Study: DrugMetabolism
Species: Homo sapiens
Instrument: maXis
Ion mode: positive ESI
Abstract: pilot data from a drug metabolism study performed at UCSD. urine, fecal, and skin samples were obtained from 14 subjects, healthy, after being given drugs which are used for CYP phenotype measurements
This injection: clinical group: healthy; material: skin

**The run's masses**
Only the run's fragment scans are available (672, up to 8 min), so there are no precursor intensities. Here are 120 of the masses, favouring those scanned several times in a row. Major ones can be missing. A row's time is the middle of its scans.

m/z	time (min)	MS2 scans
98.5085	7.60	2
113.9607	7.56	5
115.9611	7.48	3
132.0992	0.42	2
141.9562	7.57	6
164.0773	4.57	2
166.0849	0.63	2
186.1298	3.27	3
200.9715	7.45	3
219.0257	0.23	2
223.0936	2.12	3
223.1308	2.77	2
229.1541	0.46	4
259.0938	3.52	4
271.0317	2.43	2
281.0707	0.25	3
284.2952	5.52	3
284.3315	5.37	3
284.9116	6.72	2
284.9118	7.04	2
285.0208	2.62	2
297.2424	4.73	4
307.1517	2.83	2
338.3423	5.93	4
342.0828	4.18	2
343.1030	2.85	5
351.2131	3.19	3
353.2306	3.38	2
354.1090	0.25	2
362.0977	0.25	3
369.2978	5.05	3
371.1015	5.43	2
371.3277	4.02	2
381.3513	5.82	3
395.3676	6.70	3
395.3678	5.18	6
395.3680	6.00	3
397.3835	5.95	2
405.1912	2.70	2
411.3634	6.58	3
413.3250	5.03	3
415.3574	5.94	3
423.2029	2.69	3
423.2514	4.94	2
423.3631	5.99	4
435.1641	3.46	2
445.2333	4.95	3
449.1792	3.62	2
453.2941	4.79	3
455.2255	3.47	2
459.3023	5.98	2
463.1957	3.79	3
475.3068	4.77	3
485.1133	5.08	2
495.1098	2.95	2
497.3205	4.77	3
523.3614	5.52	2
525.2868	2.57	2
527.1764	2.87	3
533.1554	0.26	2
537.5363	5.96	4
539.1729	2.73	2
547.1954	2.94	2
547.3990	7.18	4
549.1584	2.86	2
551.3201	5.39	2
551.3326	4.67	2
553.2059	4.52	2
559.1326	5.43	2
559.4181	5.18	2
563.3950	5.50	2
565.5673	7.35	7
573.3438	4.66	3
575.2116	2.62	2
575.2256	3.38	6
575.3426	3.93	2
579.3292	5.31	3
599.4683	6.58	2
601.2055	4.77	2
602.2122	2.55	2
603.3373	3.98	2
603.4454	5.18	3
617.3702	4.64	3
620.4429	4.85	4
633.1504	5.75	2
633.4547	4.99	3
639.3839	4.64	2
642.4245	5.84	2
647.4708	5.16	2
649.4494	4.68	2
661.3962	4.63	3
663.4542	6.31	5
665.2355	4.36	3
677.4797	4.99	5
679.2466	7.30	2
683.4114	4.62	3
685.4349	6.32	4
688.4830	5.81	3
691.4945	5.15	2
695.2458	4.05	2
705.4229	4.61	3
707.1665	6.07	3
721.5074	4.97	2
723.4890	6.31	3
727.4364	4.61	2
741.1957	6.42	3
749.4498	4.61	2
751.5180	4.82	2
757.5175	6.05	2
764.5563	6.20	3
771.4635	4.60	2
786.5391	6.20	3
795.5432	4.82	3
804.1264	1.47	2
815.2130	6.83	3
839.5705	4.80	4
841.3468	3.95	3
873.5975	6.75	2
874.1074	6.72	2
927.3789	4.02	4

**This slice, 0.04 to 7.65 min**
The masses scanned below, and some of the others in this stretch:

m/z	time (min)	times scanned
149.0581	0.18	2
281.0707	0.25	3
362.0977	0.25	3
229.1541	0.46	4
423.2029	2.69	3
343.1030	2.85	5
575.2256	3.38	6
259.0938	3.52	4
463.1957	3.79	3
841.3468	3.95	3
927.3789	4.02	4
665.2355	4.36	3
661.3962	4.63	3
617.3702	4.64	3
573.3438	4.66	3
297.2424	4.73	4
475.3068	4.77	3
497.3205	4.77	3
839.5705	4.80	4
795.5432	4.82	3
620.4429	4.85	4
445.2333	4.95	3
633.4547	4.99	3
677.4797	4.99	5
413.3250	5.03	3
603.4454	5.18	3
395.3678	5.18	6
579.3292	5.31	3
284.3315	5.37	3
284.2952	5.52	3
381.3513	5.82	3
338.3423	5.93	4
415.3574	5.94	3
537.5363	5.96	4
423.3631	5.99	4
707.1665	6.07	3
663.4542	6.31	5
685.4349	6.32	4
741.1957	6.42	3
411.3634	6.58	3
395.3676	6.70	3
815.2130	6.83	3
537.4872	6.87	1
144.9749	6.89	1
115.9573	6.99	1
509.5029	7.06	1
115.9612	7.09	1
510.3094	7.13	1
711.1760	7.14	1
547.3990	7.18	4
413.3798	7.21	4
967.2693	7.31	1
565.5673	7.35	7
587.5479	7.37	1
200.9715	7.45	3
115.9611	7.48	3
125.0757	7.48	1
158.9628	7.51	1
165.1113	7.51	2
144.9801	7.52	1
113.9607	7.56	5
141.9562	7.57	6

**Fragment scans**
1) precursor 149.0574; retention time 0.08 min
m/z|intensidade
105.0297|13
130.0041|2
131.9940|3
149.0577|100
Ion formula probably C7H10NaO2+.
Peak formulas, by exact mass:
m/z 105.0297 C5H6NaO+ (loss of C2H4O)
m/z 149.0577 precursor

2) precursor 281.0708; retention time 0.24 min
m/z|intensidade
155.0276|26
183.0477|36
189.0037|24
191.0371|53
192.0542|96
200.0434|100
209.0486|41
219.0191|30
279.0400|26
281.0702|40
Likely calcium adduct ion: CaC12H17O5+.

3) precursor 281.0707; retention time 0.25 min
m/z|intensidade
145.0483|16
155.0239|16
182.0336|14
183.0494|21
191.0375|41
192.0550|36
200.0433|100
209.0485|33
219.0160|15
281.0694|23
Ranked ion formulas (unconfirmed): C11H13N4O3S+ 0.46. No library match.

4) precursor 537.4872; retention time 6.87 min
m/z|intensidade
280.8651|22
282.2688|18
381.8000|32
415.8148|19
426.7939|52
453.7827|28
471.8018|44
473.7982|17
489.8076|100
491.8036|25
Ion formula probably C34H65O4+. This ion alone may not settle the call. Much of the strong signal is not assigned to this ion.

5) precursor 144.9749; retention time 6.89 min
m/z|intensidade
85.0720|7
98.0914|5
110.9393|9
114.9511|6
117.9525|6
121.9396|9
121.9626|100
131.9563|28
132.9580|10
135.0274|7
Reads as inorganic or metal-containing ion. This scan alone may not settle the call.

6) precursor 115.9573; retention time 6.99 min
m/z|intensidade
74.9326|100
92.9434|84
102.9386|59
Reads as inorganic or metal-containing ion. This scan alone may not settle the call.

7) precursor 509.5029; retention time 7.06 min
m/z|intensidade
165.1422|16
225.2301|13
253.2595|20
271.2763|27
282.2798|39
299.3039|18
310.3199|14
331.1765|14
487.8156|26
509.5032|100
Ion formula C32H65N2O2+; adduct and structure open. This scan alone may not settle the call.

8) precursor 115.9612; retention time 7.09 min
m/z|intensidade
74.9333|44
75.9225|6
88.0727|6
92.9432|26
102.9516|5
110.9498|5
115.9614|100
Reads as inorganic or metal-containing ion. This scan alone may not settle the call.

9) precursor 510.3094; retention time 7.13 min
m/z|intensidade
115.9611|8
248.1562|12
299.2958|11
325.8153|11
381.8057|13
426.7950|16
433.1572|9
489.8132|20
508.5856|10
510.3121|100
Ion formula probably C33H40N3O2+. This scan alone may not settle the call.

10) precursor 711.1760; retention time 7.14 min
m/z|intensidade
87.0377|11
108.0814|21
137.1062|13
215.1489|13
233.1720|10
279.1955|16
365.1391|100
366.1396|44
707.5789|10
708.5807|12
By mass alone: 108.0814 C7H10N+. No confident formula. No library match.

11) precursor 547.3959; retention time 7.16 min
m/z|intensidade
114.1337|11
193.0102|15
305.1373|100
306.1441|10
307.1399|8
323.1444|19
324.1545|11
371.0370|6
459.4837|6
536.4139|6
Tentatively Tris(2-ethylhexyl)trimellitate, CCCCC(CC)COC(=O)c1ccc(C(=O)OCC(CC)CCCC)c(C(=O)OCC(CC)CCCC)c1 or a related isomer (C33H54O6, [M+H]+). Likely class: Benzene and substituted derivatives.
Peak formulas, by exact mass:
m/z 305.1373 C17H21O5+
m/z 323.1444 C17H23O6+
Possible structures for C33H54O6 [M+H]+ (probability):
Tris(2-ethylhexyl)trimellitate, CCCCC(CC)COC(=O)c1ccc(C(=O)OCC(CC)CCCC)c(C(=O)OCC(CC)CCCC)c1: 44%
trioctyl benzene-1,2,4-tricarboxylate, CCCCCCCCOC(=O)c1ccc(C(=O)OCCCCCCCC)c(C(=O)OCCCCCCCC)c1: 19%
CCCCCC(C)COC(=O)c1ccc(C(=O)OCCC(C)CCCC)c(C(=O)OCCCCC(C)CC)c1: 4%
other: 33%

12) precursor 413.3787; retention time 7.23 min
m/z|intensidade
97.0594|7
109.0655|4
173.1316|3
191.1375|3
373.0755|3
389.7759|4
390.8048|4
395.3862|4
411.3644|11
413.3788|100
Ion formula probably C29H49O+. This scan alone may not settle the call.

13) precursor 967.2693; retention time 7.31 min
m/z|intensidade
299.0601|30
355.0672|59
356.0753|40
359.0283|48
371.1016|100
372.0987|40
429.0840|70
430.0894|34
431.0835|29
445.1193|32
Reads as siloxane background ion. This scan alone may not settle the call.

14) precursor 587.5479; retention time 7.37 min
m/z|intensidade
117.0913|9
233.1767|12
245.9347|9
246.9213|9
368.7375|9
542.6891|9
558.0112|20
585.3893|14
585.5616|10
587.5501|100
Ion formula C36H72N2NaO2+; adduct and structure open. This ion alone may not settle the call.

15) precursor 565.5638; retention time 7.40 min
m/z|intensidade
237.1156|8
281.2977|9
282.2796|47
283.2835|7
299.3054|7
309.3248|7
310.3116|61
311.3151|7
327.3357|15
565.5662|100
[M+H]+ of C36H72N2O2; probably N-[2-(hexadecanoylamino)ethyl]octadecanamide, CCCCCCCCCCCCCCCCCC(=O)NCCNC(=O)CCCCCCCCCCCCCCC or a near isomer.
Peak formulas, by exact mass:
m/z 282.2796 C18H36NO+
m/z 299.3054 C18H39N2O+
m/z 309.3248 C20H41N2+
m/z 310.3116 C20H40NO+
m/z 327.3357 C20H43N2O+
m/z 565.5662 precursor

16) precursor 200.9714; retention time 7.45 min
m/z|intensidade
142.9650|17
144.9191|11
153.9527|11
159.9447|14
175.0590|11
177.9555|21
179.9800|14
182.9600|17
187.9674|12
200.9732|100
Reads as inorganic or metal-containing ion. This scan alone may not settle the call.

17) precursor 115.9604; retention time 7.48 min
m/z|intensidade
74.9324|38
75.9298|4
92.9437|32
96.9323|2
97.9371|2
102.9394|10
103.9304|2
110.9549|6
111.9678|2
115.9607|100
Reads as inorganic or metal-containing ion. This scan alone may not settle the call.

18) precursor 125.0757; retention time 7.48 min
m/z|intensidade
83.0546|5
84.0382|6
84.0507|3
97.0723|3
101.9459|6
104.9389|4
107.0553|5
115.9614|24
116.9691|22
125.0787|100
Reads as inorganic or metal-containing ion. This scan alone may not settle the call.

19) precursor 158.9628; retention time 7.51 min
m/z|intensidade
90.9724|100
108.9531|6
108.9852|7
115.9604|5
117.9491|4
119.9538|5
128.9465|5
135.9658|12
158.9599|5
Reads as salt cluster ion.

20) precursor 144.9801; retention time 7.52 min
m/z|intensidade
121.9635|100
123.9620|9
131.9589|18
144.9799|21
Reads as inorganic or metal-containing ion.

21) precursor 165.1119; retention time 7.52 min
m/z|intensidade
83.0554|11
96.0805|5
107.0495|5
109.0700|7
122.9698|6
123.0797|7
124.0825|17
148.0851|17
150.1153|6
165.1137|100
Ion formula probably C8H13N4+. This scan alone may not settle the call.

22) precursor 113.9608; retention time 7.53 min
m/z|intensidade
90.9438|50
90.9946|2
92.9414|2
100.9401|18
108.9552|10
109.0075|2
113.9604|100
Reads as inorganic or metal-containing ion.

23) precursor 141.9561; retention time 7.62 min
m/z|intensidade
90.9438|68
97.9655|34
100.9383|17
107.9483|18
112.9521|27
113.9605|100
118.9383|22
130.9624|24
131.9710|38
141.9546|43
Reads as inorganic or metal-containing ion.

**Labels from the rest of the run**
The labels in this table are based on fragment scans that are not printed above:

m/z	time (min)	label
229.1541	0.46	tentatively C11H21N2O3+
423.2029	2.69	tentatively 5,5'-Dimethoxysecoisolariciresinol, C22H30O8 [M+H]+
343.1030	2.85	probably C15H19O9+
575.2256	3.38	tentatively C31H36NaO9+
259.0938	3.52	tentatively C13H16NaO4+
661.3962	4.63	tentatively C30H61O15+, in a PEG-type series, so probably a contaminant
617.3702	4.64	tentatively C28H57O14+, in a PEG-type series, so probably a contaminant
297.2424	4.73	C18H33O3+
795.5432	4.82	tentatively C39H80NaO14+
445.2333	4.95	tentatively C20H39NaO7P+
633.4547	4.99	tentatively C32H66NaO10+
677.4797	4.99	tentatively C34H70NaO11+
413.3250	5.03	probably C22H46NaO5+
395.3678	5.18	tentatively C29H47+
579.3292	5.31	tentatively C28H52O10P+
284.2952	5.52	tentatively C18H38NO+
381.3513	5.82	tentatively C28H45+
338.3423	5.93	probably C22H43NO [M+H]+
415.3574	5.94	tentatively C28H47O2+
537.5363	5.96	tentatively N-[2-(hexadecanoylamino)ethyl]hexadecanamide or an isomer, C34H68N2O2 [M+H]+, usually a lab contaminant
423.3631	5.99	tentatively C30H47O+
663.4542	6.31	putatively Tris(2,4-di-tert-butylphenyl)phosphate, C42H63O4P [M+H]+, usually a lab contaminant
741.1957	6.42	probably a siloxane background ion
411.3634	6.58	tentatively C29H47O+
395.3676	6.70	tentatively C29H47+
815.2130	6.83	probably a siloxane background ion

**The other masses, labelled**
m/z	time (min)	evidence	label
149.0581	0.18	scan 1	tentatively C7H10NaO2+
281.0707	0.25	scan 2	probably a calcium adduct ion
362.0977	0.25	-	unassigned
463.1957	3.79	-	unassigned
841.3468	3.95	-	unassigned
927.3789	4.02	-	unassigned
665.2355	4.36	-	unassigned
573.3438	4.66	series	likely a PEG-type polymer or detergent, one of a series with steps of C2H4O
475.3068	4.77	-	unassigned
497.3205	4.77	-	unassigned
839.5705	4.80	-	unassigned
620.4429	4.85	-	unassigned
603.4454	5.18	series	likely a PEG-type polymer or detergent, one of a series with steps of C2H4O
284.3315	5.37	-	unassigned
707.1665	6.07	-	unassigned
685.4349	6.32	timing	probably [M+Na]+ of the molecule that gives 663.4542 (putatively Tris(2,4-di-tert-butylphenyl)phosphate), usually a lab contaminant
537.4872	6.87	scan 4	tentatively C34H65O4+ (the spectrum may be mixed)
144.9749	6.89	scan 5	probably an inorganic or metal-containing ion
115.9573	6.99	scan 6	probably an inorganic or metal-containing ion
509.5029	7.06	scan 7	probably C32H65N2O2+
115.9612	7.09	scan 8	probably an inorganic or metal-containing ion
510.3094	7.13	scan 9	tentatively C33H40N3O2+
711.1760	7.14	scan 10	unassigned
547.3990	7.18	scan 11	tentatively Tris(2-ethylhexyl)trimellitate or an isomer, C33H54O6 [M+H]+, usually a lab contaminant
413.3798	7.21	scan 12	tentatively C29H49O+
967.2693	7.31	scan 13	probably a siloxane background ion
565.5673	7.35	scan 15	likely N-[2-(hexadecanoylamino)ethyl]octadecanamide or an isomer, C36H72N2O2 [M+H]+, usually a lab contaminant
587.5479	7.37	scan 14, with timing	probably [M+Na]+ of the molecule that gives 565.5673 (likely N-[2-(hexadecanoylamino)ethyl]octadecanamide or an isomer), usually a lab contaminant
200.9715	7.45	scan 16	probably an inorganic or metal-containing ion
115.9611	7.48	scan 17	probably an inorganic or metal-containing ion
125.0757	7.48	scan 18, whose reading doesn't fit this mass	unassigned
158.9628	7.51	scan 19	probably a salt cluster ion
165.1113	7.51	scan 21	tentatively C8H13N4+
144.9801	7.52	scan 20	probably an inorganic or metal-containing ion
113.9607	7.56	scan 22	probably an inorganic or metal-containing ion
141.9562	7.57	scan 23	probably an inorganic or metal-containing ion

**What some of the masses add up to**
- At 6.31 min, 2 masses probably come from one molecule, putatively Tris(2,4-di-tert-butylphenyl)phosphate (C42H63O4P), usually a lab contaminant: 663.4542 [M+H]+ and 685.4349 [M+Na]+.
- At 7.35 min, 2 masses probably come from one molecule, likely N-[2-(hexadecanoylamino)ethyl]octadecanamide or an isomer (C36H72N2O2), usually a lab contaminant: 565.5673 [M+H]+ and 587.5479 [M+Na]+.